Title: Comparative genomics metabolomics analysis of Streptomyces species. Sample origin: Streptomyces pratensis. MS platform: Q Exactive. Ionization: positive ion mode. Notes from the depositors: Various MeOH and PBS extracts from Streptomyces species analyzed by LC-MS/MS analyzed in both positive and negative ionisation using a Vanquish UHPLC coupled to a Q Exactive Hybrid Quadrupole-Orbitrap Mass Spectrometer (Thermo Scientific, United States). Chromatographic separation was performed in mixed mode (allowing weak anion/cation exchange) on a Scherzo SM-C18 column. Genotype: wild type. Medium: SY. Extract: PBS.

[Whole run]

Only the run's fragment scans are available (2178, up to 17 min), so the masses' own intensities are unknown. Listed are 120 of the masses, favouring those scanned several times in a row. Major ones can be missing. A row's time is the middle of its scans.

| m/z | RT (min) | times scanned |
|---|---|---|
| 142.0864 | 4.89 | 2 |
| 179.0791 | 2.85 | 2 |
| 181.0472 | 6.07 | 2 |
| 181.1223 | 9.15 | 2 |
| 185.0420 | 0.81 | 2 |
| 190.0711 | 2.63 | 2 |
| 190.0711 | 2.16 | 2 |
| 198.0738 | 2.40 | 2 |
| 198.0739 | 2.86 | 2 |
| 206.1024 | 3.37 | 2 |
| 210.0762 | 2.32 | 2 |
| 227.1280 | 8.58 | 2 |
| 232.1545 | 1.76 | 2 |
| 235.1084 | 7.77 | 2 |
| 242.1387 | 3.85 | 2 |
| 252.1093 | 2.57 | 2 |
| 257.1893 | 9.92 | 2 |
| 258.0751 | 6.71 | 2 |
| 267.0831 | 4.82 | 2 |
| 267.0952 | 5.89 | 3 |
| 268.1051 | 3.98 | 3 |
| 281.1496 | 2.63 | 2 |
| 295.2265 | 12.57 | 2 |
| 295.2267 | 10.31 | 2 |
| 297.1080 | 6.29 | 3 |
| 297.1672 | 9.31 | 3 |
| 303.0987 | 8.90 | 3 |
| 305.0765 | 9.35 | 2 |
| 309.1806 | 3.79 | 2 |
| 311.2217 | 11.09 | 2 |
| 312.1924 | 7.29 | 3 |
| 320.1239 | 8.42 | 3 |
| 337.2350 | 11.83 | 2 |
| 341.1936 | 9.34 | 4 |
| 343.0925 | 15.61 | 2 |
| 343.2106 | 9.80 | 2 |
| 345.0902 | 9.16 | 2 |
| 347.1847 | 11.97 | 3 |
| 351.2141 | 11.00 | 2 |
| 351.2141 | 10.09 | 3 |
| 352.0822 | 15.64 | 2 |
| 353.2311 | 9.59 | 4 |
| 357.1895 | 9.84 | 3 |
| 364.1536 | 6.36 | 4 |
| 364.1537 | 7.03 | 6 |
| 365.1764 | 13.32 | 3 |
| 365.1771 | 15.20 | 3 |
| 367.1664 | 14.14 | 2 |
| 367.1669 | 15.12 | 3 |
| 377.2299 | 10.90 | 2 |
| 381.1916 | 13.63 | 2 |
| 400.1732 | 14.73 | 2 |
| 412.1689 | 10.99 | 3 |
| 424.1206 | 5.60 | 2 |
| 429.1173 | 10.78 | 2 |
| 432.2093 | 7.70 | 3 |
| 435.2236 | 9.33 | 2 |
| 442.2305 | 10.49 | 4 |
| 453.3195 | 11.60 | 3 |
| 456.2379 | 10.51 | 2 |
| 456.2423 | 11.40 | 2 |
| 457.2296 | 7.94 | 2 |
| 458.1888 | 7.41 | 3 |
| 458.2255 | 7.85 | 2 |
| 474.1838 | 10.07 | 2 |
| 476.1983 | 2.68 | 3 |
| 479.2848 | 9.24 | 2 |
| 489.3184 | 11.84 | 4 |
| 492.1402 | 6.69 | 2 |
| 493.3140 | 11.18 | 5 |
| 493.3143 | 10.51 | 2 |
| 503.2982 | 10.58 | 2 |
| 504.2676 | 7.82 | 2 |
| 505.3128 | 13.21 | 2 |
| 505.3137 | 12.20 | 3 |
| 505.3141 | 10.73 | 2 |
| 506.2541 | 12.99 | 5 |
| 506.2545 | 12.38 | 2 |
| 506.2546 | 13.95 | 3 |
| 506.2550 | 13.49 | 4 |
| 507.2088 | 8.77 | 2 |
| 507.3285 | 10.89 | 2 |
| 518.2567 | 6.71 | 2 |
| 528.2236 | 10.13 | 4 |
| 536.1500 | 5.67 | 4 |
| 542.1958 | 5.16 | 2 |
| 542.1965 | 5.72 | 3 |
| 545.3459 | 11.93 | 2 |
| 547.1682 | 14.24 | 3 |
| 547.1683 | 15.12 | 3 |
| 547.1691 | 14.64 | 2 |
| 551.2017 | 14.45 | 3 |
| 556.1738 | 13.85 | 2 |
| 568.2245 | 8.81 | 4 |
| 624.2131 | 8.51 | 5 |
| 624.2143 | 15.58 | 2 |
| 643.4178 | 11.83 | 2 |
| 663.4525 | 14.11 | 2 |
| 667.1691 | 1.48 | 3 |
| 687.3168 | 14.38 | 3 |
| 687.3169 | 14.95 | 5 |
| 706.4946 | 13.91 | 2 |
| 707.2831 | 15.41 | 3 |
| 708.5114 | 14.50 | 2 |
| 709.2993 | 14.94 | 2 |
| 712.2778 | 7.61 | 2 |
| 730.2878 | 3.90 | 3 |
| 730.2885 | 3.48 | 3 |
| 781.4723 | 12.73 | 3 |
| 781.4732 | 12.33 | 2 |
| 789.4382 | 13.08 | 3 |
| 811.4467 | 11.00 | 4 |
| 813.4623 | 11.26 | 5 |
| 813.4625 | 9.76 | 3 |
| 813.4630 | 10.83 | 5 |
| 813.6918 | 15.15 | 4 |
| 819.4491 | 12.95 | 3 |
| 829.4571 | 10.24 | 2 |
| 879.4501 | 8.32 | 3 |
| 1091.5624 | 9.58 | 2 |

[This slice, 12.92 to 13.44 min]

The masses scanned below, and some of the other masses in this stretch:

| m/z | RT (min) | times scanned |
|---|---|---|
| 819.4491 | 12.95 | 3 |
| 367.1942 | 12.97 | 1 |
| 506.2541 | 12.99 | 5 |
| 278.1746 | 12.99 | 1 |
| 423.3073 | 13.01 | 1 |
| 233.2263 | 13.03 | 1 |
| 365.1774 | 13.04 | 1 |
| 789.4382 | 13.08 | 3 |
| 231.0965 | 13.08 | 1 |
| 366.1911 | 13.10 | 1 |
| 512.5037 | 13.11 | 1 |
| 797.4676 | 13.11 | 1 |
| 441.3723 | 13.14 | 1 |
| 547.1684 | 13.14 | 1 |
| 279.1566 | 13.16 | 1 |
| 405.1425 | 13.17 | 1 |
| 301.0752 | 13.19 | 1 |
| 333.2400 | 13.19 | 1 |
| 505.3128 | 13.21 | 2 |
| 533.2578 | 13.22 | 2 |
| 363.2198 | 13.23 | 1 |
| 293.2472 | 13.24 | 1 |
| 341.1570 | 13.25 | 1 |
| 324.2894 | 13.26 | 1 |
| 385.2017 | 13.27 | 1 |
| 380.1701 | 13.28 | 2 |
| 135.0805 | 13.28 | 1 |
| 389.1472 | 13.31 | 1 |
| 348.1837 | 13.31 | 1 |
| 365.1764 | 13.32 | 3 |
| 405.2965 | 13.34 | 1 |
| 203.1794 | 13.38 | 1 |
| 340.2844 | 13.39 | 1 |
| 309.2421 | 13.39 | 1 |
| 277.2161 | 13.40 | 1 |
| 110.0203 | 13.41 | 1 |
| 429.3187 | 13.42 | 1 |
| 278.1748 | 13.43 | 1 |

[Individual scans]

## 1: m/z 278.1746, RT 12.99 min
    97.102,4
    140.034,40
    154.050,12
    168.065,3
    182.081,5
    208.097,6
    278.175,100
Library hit: 2-hydroxy-6,6a,8,10-tetramethyl-6,7,8,9,10,10a-hexahydroisochromeno[4,3-c]pyridin-1-one; C16H23NO3; [M+H]+; CC1CC(C)C2c3c(ccn(O)c3=O)OC(C)C2(C)C1.
Peaks:
  140.034 C6H6NO3+ loss of C10H18
  154.050 C7H8NO3+ loss of C9H16
  168.065 C8H10NO3+ loss of C8H14
  182.081 C9H12NO3+ loss of C7H12
  208.097 C11H14NO3+ loss of C5H10
  278.175 precursor

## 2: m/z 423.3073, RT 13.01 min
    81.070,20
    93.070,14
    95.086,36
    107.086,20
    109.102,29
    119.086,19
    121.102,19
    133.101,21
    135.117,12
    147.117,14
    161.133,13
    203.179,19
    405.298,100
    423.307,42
Neutral losses: H2O to 405.298. Low-mass fragments fit 161.133 C12H17+, 147.117 C11H15+, 135.117 C10H15+, 133.101 C10H13+, 121.102 C9H13+, 119.086 C9H11+, 109.102 C8H13+, 107.086 C8H11+, 95.086 C7H11+, 93.070 C7H9+, 81.070 C6H9+. Candidate ion formulas, none certain: C23H44NaO5+ 0.46.

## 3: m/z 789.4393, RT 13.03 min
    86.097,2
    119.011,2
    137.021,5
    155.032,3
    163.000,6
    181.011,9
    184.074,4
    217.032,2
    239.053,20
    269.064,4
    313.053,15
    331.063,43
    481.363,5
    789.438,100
Ion C41H66NaO13+, likely [M+Na]+ of C41H66O13; structure open. (p = 0.78).
Peaks:
  119.011 C5H4NaO2+
  137.021 C5H6NaO3+
  155.032 C5H8NaO4+
  163.000 C6H4NaO4+
  181.011 C6H6NaO5+
  217.032 C6H10NaO7+
  239.053 C9H12NaO6+
  269.064 C10H14NaO7+
  313.053 C11H14NaO9+
  331.063 C11H16NaO10+
  789.438 precursor

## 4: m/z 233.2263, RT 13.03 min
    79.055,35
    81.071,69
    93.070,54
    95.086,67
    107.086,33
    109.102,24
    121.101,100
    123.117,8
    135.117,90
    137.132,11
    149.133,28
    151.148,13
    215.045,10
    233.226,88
The ion is C17H29+. (p = 1.00).
Peaks:
  79.055 C6H7+ loss of C11H22
  81.071 C6H9+ loss of C11H20
  93.070 C7H9+ loss of C10H20
  95.086 C7H11+ loss of C10H18
  107.086 C8H11+ loss of C9H18
  109.102 C8H13+ loss of C9H16
  121.101 C9H13+ loss of C8H16
  123.117 C9H15+ loss of C8H14
  135.117 C10H15+ loss of C7H14
  137.132 C10H17+ loss of C7H12
  149.133 C11H17+ loss of C6H12
  151.148 C11H19+ loss of C6H10
  233.226 precursor

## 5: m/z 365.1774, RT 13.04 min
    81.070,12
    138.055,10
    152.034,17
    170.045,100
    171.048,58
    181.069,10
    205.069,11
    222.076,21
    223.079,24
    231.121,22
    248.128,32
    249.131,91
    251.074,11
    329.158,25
Neutral losses: 2 H2O to 329.158. Low-mass fragments fit 138.055 C7H8NO2+, 81.070 C6H9+.

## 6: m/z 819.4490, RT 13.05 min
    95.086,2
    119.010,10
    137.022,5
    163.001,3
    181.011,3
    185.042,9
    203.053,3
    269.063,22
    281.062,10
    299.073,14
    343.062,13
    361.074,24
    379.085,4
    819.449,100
Ion C42H68NaO14+, likely [M+Na]+ of C42H68O14; structure open. (p = 0.99).
Peaks:
  95.086 C7H11+
  119.010 C5H4NaO2+
  137.022 C5H6NaO3+
  163.001 C6H4NaO4+
  181.011 C6H6NaO5+
  185.042 C6H10NaO5+
  203.053 C6H12NaO6+
  269.063 C10H14NaO7+
  361.074 C12H18NaO11+
  379.085 C12H20NaO12+
  819.449 precursor
Candidates for C42H68O14 [M+Na]+, with the chance of each:
  0.47 Soyasaponin III, CC1(C)CC(O)C2(C)CCC3(C)C(=CCC4C5(C)CCC(OC6OC(C(=O)O)C(O)C(O)C6OC6OC(CO)C(O)C(O)C6O)C(C)(CO)C5CCC43C)C2C1
  0.05 CC1(C)CCC2(CO)C(O)CC3(C)C(=CCC4C5(C)CCC(OC6OC(C(=O)O)C(O)C(O)C6OC6OC(CO)C(O)C(O)C6O)C(C)(C)C5CCC43C)C2C1
  0.04 CC1(C)CCC2(C(=O)O)CCC3(C)C(CCC4C5(C)CCCC(C)(OC6OC(C(=O)O)C(O)C(O)C6OC6OC(CO)C(O)C(O)C6O)C5CCC43C)C2(C)C1
  0.44 other

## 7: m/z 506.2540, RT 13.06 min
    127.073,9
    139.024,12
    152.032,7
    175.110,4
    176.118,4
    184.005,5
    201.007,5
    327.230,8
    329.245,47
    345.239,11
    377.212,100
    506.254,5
Ion C25H41NNaO6S+, likely [M+Na]+ of C25H41NO6S; structure open. (p = 0.98).
Peaks:
  127.073 C5H12NaO2+
  139.024 C3H7O6+
  152.032 C5H7NNaO3+
  175.110 C10H16NaO+
  184.005 C5H7NNaO3S+
  327.230 C20H32NaO2+ loss of C5H9NO4S
  329.245 C20H34NaO2+ loss of C5H7NO4S
  377.212 C20H34NaO3S+ loss of C5H7NO3
  506.254 precursor

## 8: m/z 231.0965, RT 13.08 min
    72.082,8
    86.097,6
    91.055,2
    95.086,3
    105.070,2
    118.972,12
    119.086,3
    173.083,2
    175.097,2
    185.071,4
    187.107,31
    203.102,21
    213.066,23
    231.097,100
Neutral losses: CO to 203.102, CO2 to 187.107. Low-mass fragments fit 119.086 C9H11+, 105.070 C8H9+, 91.055 C7H7+, 86.097 C5H12N+.

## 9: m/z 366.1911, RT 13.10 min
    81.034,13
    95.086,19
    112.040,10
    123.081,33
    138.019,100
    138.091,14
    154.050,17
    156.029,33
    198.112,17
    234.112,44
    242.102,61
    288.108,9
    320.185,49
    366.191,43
Ion C19H28NO6+, likely [M+H]+ of C19H27NO6; structure open. (p = 0.98).
Peaks:
  81.034 C5H5O+
  95.086 C7H11+
  112.040 C5H6NO2+
  123.081 C8H11O+
  138.019 C6H4NO3+
  138.091 C8H12NO+
  154.050 C7H8NO3+
  156.029 C6H6NO4+
  198.112 C10H16NO3+ loss of C9H12O3
  234.112 C13H16NO3+ loss of C6H12O3
  242.102 C11H16NO5+ loss of C8H12O
  320.185 C18H26NO4+ loss of CH2O2
  366.191 precursor
Candidates for C19H27NO6 [M+H]+, with the chance of each:
  0.45 Harzianic acid, CCCC=CC=CC(O)=C1C(=O)C(CC(O)(C(=O)O)C(C)C)N(C)C1=O
  0.55 other

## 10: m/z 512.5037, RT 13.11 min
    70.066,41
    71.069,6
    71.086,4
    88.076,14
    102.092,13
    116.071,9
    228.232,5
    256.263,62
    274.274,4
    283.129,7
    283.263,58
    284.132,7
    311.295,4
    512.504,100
The ion is C32H66NO3+. (p = 0.99).
Peaks:
  70.066 C4H8N+
  71.086 C5H11+
  88.076 C4H10NO+
  102.092 C5H12NO+
  116.071 C5H10NO2+
  228.232 C14H30NO+
  256.263 C16H34NO+
  274.274 C16H36NO2+
  283.263 C18H35O2+
  311.295 C20H39O2+
  512.504 precursor

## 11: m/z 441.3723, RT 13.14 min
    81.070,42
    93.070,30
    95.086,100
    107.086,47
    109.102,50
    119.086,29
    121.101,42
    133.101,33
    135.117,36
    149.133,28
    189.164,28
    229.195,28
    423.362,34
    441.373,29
The ion is C30H49O2+. (p = 1.00).
Peaks:
  81.070 C6H9+
  93.070 C7H9+
  95.086 C7H11+
  107.086 C8H11+
  109.102 C8H13+
  119.086 C9H11+
  121.101 C9H13+
  133.101 C10H13+
  135.117 C10H15+
  149.133 C11H17+
  189.164 C14H21+
  229.195 C17H25+
  423.362 C30H47O+ loss of H2O
  441.373 precursor

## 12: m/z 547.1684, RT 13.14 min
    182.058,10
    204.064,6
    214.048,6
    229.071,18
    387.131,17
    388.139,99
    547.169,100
Candidate ion formulas, none certain: C27H28N2NaO9+ 0.19.

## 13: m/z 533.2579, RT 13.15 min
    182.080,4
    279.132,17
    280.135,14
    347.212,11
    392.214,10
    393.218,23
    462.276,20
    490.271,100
Best ion formula, uncertain: C24H38N4NaO8+. Another ion of the same compound would help confirm this. Some main peaks are unassigned, so the spectrum may be mixed.

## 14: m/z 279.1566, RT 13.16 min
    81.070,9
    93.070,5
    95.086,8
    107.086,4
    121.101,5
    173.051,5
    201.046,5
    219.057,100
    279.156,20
Best ion formula, uncertain: C14H24NaO4+. This spectrum alone may not be enough to confirm it.

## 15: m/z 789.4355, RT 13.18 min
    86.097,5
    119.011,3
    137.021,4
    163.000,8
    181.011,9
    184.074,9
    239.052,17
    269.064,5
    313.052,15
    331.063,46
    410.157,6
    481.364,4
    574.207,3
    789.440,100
Ion C41H66NaO13+, likely [M+Na]+ of C41H66O13; structure open. (p = 0.77).
Peaks:
  119.011 C5H4NaO2+
  137.021 C5H6NaO3+
  163.000 C6H4NaO4+
  181.011 C6H6NaO5+
  269.064 C10H14NaO7+
  331.063 C11H16NaO10+
  789.440 precursor

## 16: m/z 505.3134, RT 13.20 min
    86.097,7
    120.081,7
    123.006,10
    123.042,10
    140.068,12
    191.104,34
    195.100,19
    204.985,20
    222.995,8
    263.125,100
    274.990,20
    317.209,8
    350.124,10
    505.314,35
Low-mass fragments fit 120.081 C8H10N+, 86.097 C5H12N+.

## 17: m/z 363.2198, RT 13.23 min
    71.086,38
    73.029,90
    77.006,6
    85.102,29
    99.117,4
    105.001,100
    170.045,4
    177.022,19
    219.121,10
Best ion formula, uncertain: C18H35O5S+. (p = 0.80).
Peaks:
  71.086 C5H11+
  73.029 C3H5O2+
  77.006 C2H5OS+
  85.102 C6H13+
  99.117 C7H15+
  105.001 C3H5O2S+
  177.022 C6H9O4S+ loss of C12H26O
Candidates for C18H34O5S [M+H]+, with the chance of each:
  0.17 CCCCCCCCCCCCOC(=O)CCS(=O)CCC(=O)O (in silico)
  0.83 other

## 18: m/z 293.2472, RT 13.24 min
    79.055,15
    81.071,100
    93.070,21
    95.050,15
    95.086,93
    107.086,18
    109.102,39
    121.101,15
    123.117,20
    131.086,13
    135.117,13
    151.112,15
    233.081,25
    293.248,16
Tentatively the lipid FA 18:3 methyl ester (C19H32O2, [M+H]+). (p = 0.53).
Peaks:
  79.055 C6H7+
  81.071 C6H9+
  93.070 C7H9+
  95.050 C6H7O+ loss of C13H26O
  95.086 C7H11+ loss of C12H22O2
  107.086 C8H11+ loss of C11H22O2
  109.102 C8H13+ loss of C11H20O2
  121.101 C9H13+ loss of C10H20O2
  123.117 C9H15+ loss of C10H18O2
  131.086 C10H11+
  135.117 C10H15+ loss of C9H18O2
  151.112 C10H15O+ loss of C9H18O
  293.248 precursor

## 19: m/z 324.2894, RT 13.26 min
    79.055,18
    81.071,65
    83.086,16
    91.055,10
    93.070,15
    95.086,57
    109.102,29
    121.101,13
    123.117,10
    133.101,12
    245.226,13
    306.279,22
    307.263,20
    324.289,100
The ion is C20H38NO2+. (p = 1.00).
Peaks:
  79.055 C6H7+
  81.071 C6H9+
  83.086 C6H11+
  91.055 C7H7+
  93.070 C7H9+
  95.086 C7H11+
  109.102 C8H13+
  121.101 C9H13+
  123.117 C9H15+
  133.101 C10H13+
  245.226 C18H29+
  307.263 C20H35O2+ loss of NH3
  324.289 precursor

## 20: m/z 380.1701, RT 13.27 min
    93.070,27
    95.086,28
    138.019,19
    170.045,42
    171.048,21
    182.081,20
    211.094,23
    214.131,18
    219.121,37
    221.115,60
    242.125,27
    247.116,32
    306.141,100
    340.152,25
Best ion formula, uncertain: C19H26NO7+.

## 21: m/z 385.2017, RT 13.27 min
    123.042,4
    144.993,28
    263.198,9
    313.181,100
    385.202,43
Best ion formula, uncertain: C18H34NaO5S+. (p = 0.71).
Peaks:
  123.042 C5H8NaO2+
  144.993 C3H6NaO3S+
  263.198 C15H28NaO2+ loss of C3H6O3S
  313.181 C15H30NaO3S+ loss of C3H4O2
  385.202 precursor
Candidates for C18H34O5S [M+Na]+, with the chance of each:
  0.13 CCCCCCCCCCCCOC(=O)CCS(=O)CCC(=O)O (in silico)
  0.87 other

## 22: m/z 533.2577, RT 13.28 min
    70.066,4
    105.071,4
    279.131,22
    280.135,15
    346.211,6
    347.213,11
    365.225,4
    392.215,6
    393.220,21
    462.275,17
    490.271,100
Best ion formula, uncertain: C24H38N4NaO8+. Another ion of the same compound would help confirm this. Some main peaks are unassigned, so the spectrum may be mixed.

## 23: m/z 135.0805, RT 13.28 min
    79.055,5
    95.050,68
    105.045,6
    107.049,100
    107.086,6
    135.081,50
The ion is C9H11O+. (p = 1.00).
Peaks:
  79.055 C6H7+ loss of C3H4O
  95.050 C6H7O+ loss of C3H4
  107.049 C7H7O+ loss of C2H4
  107.086 C8H11+ loss of CO
  135.081 precursor

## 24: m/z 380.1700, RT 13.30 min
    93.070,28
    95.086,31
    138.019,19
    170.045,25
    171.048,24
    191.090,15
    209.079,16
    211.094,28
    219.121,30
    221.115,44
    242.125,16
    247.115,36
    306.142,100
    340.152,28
Best ion formula, uncertain: C19H26NO7+.

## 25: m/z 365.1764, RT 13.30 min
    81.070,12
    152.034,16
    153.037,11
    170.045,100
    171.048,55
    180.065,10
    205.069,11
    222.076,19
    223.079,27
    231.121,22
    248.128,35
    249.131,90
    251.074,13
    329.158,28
Low-mass fragments fit 81.070 C6H9+.

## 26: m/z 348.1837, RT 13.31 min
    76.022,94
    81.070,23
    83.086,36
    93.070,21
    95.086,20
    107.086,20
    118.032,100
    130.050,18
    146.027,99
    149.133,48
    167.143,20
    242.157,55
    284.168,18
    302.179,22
Ion C16H30NO5S+, likely [M+H]+ of C16H29NO5S; structure open. (p = 0.98).
Peaks:
  76.022 C2H6NS+
  81.070 C6H9+
  83.086 C6H11+
  93.070 C7H9+
  95.086 C7H11+
  107.086 C8H11+
  118.032 C4H8NOS+
  130.050 C5H8NO3+
  146.027 C5H8NO2S+
  149.133 C11H17+ loss of C5H13NO5S
  167.143 C11H19O+ loss of C5H11NO4S
  242.157 C13H24NOS+ loss of C3H6O4
  284.168 C15H26NO2S+ loss of CH2O2 + H2O
  302.179 C15H28NO3S+ loss of CH2O2

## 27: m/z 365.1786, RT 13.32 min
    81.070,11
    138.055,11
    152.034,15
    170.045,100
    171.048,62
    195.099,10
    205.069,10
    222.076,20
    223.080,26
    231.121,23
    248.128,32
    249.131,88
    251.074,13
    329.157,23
Neutral losses: 2 H2O to 329.157. Low-mass fragments fit 138.055 C7H8NO2+, 81.070 C6H9+.

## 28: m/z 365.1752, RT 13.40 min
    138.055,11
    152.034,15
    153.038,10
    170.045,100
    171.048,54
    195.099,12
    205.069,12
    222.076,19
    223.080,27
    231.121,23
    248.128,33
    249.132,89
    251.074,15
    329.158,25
Low-mass fragments fit 138.055 C7H8NO2+.

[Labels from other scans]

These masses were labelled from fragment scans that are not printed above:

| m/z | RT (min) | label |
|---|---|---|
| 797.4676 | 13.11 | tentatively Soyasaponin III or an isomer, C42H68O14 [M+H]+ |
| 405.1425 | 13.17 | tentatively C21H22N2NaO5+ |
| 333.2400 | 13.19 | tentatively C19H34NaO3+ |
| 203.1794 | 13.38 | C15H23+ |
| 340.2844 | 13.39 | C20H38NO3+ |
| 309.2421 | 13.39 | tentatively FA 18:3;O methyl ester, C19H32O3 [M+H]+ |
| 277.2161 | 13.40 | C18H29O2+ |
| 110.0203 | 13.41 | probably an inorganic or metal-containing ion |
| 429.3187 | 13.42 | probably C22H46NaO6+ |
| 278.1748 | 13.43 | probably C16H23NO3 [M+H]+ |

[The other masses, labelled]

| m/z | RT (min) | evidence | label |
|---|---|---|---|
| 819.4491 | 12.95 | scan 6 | probably C42H68O14 [M+Na]+ |
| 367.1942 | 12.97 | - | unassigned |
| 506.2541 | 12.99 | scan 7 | probably C25H41NO6S [M+Na]+ |
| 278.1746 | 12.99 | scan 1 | putatively 2-hydroxy-6,6a,8,10-tetramethyl-6,7,8,9,10,10a-hexahydroisochromeno[4,3-c]pyridin-1-one, C16H23NO3 [M+H]+ |
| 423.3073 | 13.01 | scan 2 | unassigned |
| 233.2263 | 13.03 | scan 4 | C17H29+ |
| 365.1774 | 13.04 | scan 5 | unassigned |
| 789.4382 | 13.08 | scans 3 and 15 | probably C41H66O13 [M+Na]+ |
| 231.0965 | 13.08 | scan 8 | unassigned |
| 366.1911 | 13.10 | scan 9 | probably C19H27NO6 [M+H]+ |
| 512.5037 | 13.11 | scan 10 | C32H66NO3+ |
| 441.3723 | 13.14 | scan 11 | C30H49O2+ |
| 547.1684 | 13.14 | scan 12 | unassigned |
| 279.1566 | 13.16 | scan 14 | tentatively C14H24NaO4+ |
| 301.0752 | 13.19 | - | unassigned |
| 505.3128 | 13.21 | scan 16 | unassigned |
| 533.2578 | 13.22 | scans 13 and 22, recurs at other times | tentatively C24H38N4NaO8+ (the spectrum may be mixed) (perhaps background, or a peak's tail) |
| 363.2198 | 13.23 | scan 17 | tentatively C18H35O5S+ |
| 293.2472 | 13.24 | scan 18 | tentatively FA 18:3 methyl ester, C19H32O2 [M+H]+ |
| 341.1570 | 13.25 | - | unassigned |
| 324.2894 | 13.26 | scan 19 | C20H38NO2+ |
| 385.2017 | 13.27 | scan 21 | tentatively C18H34NaO5S+ |
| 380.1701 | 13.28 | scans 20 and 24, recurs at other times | tentatively C19H26NO7+ (perhaps background, or a peak's tail) |
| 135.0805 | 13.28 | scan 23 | C9H11O+ |
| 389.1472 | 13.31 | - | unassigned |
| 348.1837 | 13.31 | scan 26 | probably C16H29NO5S [M+H]+ |
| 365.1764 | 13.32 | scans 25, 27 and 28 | unassigned |
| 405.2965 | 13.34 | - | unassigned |